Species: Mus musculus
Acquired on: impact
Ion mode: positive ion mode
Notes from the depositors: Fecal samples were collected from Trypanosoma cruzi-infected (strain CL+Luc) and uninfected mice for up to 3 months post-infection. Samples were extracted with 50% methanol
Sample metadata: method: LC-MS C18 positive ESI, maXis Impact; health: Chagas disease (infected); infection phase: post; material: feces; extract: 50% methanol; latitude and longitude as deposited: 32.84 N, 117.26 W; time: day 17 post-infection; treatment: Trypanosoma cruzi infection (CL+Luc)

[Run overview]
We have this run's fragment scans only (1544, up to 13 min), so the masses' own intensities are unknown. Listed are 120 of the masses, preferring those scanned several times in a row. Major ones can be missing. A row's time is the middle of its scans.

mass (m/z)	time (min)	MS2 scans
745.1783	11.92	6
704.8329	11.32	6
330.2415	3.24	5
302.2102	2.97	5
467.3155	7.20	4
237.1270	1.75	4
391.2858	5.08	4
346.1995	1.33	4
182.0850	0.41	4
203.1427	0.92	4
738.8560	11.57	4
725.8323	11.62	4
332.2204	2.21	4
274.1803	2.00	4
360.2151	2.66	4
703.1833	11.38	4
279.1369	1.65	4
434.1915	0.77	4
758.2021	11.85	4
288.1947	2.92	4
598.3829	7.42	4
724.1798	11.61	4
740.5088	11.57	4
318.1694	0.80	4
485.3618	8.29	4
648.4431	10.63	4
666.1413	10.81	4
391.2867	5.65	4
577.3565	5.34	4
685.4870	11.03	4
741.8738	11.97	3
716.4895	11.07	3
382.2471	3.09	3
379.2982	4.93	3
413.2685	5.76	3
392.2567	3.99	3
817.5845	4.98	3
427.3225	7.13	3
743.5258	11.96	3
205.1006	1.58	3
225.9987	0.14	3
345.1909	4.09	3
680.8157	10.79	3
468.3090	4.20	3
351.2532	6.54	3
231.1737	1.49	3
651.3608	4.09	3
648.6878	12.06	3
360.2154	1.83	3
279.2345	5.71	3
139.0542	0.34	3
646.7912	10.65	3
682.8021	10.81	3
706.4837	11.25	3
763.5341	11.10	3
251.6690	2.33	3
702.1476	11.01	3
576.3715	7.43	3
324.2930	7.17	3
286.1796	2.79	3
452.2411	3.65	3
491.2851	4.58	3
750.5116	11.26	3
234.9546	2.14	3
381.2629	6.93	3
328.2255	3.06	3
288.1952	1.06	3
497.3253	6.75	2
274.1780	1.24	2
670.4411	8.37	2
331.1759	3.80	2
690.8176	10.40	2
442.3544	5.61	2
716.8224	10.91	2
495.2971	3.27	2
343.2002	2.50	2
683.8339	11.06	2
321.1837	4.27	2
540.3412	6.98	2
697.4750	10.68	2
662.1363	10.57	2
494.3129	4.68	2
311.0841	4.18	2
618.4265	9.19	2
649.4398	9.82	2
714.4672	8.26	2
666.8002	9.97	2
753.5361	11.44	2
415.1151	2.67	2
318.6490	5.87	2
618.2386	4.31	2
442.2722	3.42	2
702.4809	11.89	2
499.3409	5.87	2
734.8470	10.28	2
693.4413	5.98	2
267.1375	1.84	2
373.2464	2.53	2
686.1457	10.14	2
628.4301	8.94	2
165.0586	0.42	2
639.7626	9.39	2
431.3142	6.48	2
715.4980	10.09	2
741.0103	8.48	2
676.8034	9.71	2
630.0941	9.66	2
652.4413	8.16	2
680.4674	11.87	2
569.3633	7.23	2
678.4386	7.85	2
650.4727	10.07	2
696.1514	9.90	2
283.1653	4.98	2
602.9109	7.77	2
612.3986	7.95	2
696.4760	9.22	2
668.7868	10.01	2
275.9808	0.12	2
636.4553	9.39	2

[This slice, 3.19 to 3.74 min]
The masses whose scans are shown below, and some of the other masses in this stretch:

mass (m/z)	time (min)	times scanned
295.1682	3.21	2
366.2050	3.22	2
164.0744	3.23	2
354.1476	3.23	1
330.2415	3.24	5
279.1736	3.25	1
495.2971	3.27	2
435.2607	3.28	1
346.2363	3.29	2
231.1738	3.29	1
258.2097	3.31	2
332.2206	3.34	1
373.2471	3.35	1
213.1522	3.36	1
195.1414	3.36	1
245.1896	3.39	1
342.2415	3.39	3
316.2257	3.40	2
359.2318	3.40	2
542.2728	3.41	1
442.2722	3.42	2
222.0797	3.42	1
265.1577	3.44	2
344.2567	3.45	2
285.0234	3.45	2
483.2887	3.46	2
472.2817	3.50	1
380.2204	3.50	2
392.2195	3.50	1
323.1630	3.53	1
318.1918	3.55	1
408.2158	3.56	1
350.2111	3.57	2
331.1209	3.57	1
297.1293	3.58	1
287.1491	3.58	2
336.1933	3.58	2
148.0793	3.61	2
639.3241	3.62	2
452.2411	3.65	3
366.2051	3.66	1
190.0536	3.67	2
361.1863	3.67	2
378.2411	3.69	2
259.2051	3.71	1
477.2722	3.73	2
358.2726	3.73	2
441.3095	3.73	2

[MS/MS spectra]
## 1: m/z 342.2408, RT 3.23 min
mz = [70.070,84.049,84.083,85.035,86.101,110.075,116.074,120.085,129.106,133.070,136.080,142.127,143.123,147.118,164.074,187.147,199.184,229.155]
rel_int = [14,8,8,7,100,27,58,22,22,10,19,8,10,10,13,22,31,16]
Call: Best ion formula, uncertain: C17H32N3O4+. This scan alone may not settle the call. Much of the strong signal is not assigned to this ion.

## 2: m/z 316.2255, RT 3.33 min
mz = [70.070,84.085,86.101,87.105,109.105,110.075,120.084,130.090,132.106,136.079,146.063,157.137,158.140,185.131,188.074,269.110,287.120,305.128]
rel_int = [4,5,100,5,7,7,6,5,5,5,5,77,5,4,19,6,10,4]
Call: C15H30N3O4+; most likely C15H29N3O4 as [M+H]+. No structure assigned. Much of the strong signal is not assigned to this ion.

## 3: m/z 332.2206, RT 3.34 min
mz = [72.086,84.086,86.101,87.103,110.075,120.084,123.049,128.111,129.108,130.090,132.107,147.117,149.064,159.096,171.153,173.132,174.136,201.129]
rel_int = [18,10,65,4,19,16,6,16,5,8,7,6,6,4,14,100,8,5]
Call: Best ion formula, uncertain: C15H30N3O5+. Much of the strong signal is not assigned to this ion.

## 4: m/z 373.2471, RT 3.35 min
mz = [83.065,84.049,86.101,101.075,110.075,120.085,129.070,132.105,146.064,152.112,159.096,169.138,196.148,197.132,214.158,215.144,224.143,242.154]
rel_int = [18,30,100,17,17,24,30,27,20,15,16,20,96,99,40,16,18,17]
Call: No confident match or formula.

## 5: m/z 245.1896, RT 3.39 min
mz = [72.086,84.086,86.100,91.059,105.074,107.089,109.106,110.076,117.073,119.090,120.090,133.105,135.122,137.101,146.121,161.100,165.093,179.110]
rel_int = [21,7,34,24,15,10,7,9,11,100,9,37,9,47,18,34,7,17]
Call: Best ion formula, uncertain: C17H25O+. The call may need more than this one scan. Much of the strong signal is not assigned to this ion.

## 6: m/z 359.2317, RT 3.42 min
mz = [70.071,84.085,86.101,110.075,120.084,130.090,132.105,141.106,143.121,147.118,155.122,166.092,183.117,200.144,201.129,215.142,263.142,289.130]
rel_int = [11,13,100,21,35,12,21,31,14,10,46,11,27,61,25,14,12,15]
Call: Best ion formula, uncertain: C16H31N4O5+. This scan alone may not settle the call. Much of the strong signal is not assigned to this ion.

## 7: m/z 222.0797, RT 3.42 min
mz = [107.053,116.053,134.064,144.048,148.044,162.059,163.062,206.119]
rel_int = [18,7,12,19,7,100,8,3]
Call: C8H16NO4S+; most likely C8H15NO4S as [M+H]+. No structure assigned.
Fragment ions:
107.053: C4H11OS+
116.053: C5H10NS+
134.064: C5H12NOS+ loss of C3H4O3
144.048: C6H10NOS+ loss of C2H6O3
148.044: C5H10NO2S+ loss of C3H6O2
162.059: C6H12NO2S+ loss of C2H4O2

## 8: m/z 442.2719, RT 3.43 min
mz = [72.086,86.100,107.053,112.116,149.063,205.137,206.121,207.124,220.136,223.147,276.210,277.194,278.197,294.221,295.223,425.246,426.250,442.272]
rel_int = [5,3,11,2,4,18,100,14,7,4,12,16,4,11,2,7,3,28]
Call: Best ion formula, uncertain: C25H36N3O4+. This scan alone may not settle the call. Much of the strong signal is not assigned to this ion.

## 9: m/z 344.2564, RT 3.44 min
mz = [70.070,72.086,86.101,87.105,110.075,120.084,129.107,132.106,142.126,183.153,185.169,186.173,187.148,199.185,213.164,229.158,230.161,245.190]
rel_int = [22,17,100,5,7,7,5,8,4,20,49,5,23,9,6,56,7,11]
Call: Best ion formula, uncertain: C17H34N3O4+. This scan alone may not settle the call. Much of the strong signal is not assigned to this ion.

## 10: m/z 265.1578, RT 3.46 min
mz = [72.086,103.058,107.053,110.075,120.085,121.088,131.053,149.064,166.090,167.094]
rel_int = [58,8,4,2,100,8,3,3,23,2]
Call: The ion is C14H21N2O3+. This scan alone may not settle the call. Much of the strong signal is not assigned to this ion.

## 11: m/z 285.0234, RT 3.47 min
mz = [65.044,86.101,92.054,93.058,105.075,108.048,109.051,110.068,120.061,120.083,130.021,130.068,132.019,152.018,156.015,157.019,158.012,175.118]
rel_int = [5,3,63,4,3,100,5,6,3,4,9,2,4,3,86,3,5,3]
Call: Likely Sulfachloropyridazine, Nc1ccc(S(=O)(=O)Nc2ccc(Cl)nn2)cc1 (C10H9ClN4O2S, [M+H]+).

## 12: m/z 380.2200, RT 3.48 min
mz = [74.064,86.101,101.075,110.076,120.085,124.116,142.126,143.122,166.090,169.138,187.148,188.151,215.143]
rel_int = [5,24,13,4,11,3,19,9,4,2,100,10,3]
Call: Tentatively Thr-Ile-Phe, CCC(C)C(NC(=O)C(N)C(C)O)C(=O)NC(Cc1ccccc1)C(=O)O or a related isomer (C19H29N3O5, [M+H]+). Class: Polypeptides. This scan alone may not settle the call.
Chance of each structure for C19H29N3O5 [M+H]+:
Thr-Ile-Phe, CCC(C)C(NC(=O)C(N)C(C)O)C(=O)NC(Cc1ccccc1)C(=O)O, p=0.07
Ile-Thr-Phe, CCC(C)C(N)C(=O)NC(C(=O)NC(Cc1ccccc1)C(=O)O)C(C)O, p=0.04
Leu-Thr-Phe, CC(C)CC(N)C(=O)NC(C(=O)NC(Cc1ccccc1)C(=O)O)C(C)O, p=0.04
Thr-Leu-Phe, CC(C)CC(NC(=O)C(N)C(C)O)C(=O)NC(Cc1ccccc1)C(=O)O, p=0.03
other, p=0.82
Fragment ions:
187.148: C14H19+

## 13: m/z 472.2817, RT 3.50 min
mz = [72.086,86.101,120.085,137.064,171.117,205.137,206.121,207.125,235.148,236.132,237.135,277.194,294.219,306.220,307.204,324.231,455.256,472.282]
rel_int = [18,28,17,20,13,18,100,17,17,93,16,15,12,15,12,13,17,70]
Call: C26H38N3O5+; most likely C26H37N3O5 as [M+H]+. No structure assigned.

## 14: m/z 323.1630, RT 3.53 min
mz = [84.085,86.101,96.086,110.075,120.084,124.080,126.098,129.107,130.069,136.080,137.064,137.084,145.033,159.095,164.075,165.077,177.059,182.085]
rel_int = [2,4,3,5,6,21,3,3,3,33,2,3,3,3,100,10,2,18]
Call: Best ion formula, uncertain: C16H23N2O5+. Much of the strong signal is not assigned to this ion.

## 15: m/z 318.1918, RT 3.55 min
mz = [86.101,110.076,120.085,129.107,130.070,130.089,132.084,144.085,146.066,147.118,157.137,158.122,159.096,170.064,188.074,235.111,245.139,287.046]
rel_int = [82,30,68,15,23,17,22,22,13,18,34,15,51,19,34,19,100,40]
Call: Best ion formula, uncertain: C15H28NO6+. The call may need more than this one scan. Much of the strong signal is not assigned to this ion.

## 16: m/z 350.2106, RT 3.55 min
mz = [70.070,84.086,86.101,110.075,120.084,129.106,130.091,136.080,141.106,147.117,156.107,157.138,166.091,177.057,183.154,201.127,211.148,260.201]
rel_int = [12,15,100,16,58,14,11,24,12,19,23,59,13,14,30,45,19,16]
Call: C18H28N3O4+; most likely C18H27N3O4 as [M+H]+. No structure assigned. Much of the strong signal is not assigned to this ion.

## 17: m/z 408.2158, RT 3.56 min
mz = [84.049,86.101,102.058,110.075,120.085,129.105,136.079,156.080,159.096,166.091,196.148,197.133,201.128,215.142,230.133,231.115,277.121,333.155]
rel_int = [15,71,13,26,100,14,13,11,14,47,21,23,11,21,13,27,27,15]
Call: The ion is C20H30N3O6+. This scan alone may not settle the call. Much of the strong signal is not assigned to this ion.

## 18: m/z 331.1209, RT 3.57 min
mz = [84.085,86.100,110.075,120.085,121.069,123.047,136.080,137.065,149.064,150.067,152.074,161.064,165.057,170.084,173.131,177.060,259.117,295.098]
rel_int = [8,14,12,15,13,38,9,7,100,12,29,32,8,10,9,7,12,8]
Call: Best ion formula, uncertain: C18H19O6+. This scan alone may not settle the call. Much of the strong signal is not assigned to this ion.

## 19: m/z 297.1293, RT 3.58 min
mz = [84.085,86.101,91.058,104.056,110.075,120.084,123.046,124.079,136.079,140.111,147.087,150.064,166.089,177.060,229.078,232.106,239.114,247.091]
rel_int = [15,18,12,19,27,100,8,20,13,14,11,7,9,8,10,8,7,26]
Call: C14H21N2O3S+; most likely C14H20N2O3S as [M+H]+. No structure assigned. Class: Carboxylic acids and derivatives.
Chance of each structure for C14H20N2O3S [M+H]+:
H-Phe-Met-OH, CSCCC(NC(=O)C(N)Cc1ccccc1)C(=O)O, p=0.08
CSCCC(NC(=O)C(C)c1ccc(N)cc1)C(=O)O (in silico), p=0.04
other, p=0.88
Fragment ions:
91.058: C4H11S+
120.084: C5H14NS+
136.079: C5H14NOS+
177.060: C7H13O3S+
247.091: C13H15N2OS+

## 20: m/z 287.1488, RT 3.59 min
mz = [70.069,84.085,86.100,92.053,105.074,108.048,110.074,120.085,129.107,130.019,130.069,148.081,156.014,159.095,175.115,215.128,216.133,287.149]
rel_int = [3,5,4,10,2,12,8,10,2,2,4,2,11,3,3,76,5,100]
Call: C12H24NaO6+; most likely C12H24O6 as [M+Na]+. No structure assigned. Class: Carboxylic acids and derivatives. This scan alone may not settle the call.
Chance of each structure for C12H24O6 [M+Na]+:
3-[2-[2-(2-propoxyethoxy)ethoxy]ethoxy]propanoic acid, CCCOCCOCCOCCOCCC(=O)O, p=0.39
other, p=0.61

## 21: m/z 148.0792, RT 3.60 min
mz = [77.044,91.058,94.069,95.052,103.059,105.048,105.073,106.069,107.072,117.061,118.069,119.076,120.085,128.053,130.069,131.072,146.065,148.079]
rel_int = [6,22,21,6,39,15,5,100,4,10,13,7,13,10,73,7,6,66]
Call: C6H14NOS+; most likely C6H13NOS as [M+H]+. No structure assigned. This scan alone may not settle the call.
Fragment ions:
91.058: C4H11S+ loss of C2H3NO
103.059: C5H11S+ loss of CH3NO
105.073: C5H13S+ loss of HNCO
106.069: C4H12NS+ loss of C2H2O
118.069: C5H12NS+ loss of CH2O
120.085: C5H14NS+ loss of CO
130.069: C6H12NS+ loss of H2O
148.079: precursor

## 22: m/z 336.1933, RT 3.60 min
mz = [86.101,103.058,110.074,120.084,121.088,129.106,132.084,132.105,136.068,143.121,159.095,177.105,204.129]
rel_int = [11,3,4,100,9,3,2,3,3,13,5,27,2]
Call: The ion is C17H26N3O4+. This scan alone may not settle the call. Much of the strong signal is not assigned to this ion.

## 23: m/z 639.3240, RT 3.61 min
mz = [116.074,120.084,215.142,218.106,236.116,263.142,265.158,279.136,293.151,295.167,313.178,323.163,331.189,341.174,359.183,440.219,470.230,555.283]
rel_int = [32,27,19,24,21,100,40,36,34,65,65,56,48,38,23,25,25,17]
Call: Best ion formula, uncertain: C30H47N4O11+.
Chance of each structure for C30H46N4O11 [M+H]+:
CC(C)CC(NC(=O)C(NCC(=O)C(O)C(O)C(O)CO)C(C)O)C(=O)NC(Cc1ccccc1)C(=O)N1CCCC1C(=O)O (in silico), p=0.14
other, p=0.86
Fragment ions:
236.116: C9H18NO6+
263.142: C14H19N2O3+
265.158: C14H21N2O3+
279.136: C14H19N2O4+
293.151: C15H21N2O4+
295.167: C15H23N2O4+
313.178: C15H25N2O5+
323.163: C16H23N2O5+
331.189: C15H27N2O6+
341.174: C16H25N2O6+
359.183: C16H27N2O7+

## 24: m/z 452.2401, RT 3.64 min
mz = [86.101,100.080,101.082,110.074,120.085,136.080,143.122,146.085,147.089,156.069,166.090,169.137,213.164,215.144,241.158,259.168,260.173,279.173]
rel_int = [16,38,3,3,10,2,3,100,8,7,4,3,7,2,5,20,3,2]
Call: C22H34N3O7+; most likely C22H33N3O7 as [M+H]+. No structure assigned. Class: Carboxylic acids and derivatives.
Fragment ions:
213.164: C16H21+
259.168: C12H23N2O4+

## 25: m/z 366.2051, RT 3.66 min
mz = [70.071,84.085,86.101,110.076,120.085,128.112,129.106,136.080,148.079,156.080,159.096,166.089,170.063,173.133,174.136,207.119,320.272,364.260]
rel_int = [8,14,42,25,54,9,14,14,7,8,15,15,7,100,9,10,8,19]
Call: Best ion formula, uncertain: C18H28N3O5+. This scan alone may not settle the call. Much of the strong signal is not assigned to this ion.

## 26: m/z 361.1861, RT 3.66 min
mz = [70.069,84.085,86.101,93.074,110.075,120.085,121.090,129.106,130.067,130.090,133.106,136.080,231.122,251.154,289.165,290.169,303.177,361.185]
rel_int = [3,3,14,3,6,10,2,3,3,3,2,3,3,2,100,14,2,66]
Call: Best ion formula, uncertain: C13H25N6O6+. The call may need more than this one scan.
Chance of each structure for C13H24N6O6 [M+H]+:
GER, NCC(=O)NC(CCC(=O)O)C(=O)NC(CCCN=C(N)N)C(=O)O, p=0.30
other, p=0.70

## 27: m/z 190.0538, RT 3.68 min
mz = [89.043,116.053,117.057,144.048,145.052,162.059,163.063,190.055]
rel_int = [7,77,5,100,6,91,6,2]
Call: Likely metal adduct ion.

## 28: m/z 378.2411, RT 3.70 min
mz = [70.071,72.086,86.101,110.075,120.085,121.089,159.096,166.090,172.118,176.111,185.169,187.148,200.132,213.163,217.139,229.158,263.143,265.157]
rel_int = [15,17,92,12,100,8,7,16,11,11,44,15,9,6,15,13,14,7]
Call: Best ion formula, uncertain: C20H32N3O4+. Much of the strong signal is not assigned to this ion.

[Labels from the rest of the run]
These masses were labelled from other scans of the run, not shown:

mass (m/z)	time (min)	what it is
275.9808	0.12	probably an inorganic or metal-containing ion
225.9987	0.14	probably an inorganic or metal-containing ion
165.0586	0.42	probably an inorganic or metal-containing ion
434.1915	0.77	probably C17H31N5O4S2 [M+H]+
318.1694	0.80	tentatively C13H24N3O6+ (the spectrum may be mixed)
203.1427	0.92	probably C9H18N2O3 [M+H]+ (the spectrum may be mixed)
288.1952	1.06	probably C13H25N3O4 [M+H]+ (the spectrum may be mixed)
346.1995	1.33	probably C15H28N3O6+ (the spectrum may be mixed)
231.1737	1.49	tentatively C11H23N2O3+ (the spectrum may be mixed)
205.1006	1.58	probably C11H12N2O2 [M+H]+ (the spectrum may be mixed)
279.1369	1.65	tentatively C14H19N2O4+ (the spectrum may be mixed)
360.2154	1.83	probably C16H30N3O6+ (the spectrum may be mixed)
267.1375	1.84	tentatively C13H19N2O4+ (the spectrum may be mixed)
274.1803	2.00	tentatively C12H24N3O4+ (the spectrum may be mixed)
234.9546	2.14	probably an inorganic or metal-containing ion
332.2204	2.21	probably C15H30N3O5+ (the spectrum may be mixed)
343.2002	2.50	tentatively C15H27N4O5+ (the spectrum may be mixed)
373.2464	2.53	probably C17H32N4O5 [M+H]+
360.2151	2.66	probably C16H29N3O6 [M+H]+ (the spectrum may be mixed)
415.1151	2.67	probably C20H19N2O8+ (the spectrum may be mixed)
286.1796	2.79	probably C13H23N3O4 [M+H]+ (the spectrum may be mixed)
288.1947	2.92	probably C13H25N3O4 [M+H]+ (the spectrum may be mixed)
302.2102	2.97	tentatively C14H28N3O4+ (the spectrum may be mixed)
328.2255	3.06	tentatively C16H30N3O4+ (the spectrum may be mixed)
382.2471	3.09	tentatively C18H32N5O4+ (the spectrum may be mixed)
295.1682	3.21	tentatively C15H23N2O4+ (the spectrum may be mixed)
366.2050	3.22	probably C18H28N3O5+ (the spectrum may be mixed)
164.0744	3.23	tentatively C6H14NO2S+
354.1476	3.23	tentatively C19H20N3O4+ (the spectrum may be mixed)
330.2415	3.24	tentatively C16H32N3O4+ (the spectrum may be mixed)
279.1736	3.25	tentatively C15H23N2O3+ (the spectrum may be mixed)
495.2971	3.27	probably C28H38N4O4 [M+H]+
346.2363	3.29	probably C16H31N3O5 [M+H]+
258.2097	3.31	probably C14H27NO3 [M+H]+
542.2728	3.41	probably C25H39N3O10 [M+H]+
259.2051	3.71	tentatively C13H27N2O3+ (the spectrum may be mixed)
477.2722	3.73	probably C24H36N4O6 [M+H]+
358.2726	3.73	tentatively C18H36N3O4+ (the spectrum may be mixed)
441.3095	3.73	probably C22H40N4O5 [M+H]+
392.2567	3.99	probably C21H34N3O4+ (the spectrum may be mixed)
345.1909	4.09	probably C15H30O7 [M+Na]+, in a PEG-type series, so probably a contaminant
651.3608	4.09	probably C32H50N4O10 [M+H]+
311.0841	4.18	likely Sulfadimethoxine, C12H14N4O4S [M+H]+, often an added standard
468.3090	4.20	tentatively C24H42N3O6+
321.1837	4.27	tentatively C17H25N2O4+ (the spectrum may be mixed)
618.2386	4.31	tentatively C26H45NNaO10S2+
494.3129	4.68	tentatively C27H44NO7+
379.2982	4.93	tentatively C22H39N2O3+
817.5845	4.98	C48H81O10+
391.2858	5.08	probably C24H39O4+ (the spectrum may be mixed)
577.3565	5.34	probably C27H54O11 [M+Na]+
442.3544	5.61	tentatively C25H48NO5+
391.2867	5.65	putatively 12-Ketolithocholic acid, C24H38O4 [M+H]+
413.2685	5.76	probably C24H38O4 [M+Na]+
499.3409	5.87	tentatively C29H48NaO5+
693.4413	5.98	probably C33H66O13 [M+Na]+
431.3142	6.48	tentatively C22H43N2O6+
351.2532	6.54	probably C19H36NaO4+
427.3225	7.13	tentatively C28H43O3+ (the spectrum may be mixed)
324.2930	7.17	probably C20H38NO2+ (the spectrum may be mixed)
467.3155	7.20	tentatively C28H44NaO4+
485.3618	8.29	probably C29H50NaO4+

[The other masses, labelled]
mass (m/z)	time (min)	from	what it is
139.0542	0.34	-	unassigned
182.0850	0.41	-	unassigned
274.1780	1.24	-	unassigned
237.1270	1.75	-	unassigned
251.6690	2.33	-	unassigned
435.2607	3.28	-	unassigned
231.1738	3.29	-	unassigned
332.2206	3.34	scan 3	tentatively C15H30N3O5+ (the spectrum may be mixed)
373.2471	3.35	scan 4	unassigned
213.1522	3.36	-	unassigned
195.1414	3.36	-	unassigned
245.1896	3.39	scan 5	tentatively C17H25O+ (the spectrum may be mixed)
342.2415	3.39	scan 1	tentatively C17H32N3O4+ (the spectrum may be mixed)
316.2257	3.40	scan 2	probably C15H29N3O4 [M+H]+ (the spectrum may be mixed)
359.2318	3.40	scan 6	tentatively C16H31N4O5+ (the spectrum may be mixed)
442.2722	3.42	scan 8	tentatively C25H36N3O4+ (the spectrum may be mixed)
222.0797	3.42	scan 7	probably C8H15NO4S [M+H]+
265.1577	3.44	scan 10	probably C14H21N2O3+ (the spectrum may be mixed)
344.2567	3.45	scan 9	tentatively C17H34N3O4+ (the spectrum may be mixed)
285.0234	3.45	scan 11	likely Sulfachloropyridazine, C10H9ClN4O2S [M+H]+, often an added standard
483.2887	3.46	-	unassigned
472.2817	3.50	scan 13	probably C26H37N3O5 [M+H]+
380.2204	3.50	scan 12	tentatively Thr-Ile-Phe or an isomer, C19H29N3O5 [M+H]+
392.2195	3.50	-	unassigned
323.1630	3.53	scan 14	tentatively C16H23N2O5+ (the spectrum may be mixed)
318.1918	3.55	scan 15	tentatively C15H28NO6+ (the spectrum may be mixed)
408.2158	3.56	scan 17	probably C20H30N3O6+ (the spectrum may be mixed)
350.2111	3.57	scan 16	probably C18H27N3O4 [M+H]+ (the spectrum may be mixed)
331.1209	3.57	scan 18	tentatively C18H19O6+ (the spectrum may be mixed)
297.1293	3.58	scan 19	probably C14H20N2O3S [M+H]+
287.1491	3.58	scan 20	probably C12H24O6 [M+Na]+
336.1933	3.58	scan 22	probably C17H26N3O4+ (the spectrum may be mixed)
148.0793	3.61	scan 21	probably C6H13NOS [M+H]+
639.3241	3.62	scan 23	tentatively C30H47N4O11+
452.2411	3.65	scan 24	probably C22H33N3O7 [M+H]+
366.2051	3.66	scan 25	tentatively C18H28N3O5+ (the spectrum may be mixed)
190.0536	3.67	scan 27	probably a metal adduct ion
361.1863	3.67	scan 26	tentatively C13H25N6O6+
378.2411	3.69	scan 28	tentatively C20H32N3O4+ (the spectrum may be mixed)
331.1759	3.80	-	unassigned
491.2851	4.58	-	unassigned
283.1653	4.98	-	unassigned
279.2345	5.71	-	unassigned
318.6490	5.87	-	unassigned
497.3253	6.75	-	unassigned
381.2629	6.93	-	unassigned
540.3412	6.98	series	probably an ethoxylated polymer, in a series with steps of C2H4O
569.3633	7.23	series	probably an ethoxylated polymer, in a series with steps of C2H4O
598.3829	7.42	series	probably an ethoxylated polymer, in a series with steps of C2H4O
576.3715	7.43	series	probably an ethoxylated polymer, in a series with steps of C2H4O
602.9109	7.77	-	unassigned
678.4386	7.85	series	probably an ethoxylated polymer, in a series with steps of C2H4O
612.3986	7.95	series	probably an ethoxylated polymer, in a series with steps of C2H4O
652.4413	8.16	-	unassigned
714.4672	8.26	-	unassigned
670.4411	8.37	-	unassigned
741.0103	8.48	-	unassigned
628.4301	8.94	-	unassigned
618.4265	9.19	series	probably an ethoxylated polymer, in a series with steps of C2H4O
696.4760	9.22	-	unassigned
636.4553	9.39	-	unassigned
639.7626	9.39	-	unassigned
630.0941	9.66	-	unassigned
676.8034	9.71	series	probably an ethoxylated polymer, in a series with steps of C2H4O
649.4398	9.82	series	probably an ethoxylated polymer, in a series with steps of C2H4O
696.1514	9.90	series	probably an ethoxylated polymer, in a series with steps of C2H4O
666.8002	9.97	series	probably an ethoxylated polymer, in a series with steps of C2H4O
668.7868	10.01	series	probably an ethoxylated polymer, in a series with steps of C2H4O
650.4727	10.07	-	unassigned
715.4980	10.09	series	probably an ethoxylated polymer, in a series with steps of C2H4O
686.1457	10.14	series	probably an ethoxylated polymer, in a series with steps of C2H4O
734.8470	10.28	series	probably an ethoxylated polymer, in a series with steps of C2H4O
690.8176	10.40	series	probably an ethoxylated polymer, in a series with steps of C2H4O
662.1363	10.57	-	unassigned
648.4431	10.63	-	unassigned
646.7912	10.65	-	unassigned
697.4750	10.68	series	probably an ethoxylated polymer, in a series with steps of C2H4O
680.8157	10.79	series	probably an ethoxylated polymer, in a series with steps of C2H4O
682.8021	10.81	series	probably an ethoxylated polymer, in a series with steps of C2H4O
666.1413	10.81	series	probably an ethoxylated polymer, in a series with steps of C2H4O
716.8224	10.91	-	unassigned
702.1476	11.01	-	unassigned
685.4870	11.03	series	probably an ethoxylated polymer, in a series with steps of C2H4O
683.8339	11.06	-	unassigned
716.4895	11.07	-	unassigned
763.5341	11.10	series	probably an ethoxylated polymer, in a series with steps of C2H4O
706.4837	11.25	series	probably an ethoxylated polymer, in a series with steps of C2H4O
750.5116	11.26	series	probably an ethoxylated polymer, in a series with steps of C2H4O
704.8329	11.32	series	probably an ethoxylated polymer, in a series with steps of C2H4O
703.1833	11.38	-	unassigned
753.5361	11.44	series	probably an ethoxylated polymer, in a series with steps of C2H4O
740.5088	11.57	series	probably an ethoxylated polymer, in a series with steps of C2H4O
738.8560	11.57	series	probably an ethoxylated polymer, in a series with steps of C2H4O
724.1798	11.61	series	probably an ethoxylated polymer, in a series with steps of C2H4O
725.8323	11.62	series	probably an ethoxylated polymer, in a series with steps of C2H4O
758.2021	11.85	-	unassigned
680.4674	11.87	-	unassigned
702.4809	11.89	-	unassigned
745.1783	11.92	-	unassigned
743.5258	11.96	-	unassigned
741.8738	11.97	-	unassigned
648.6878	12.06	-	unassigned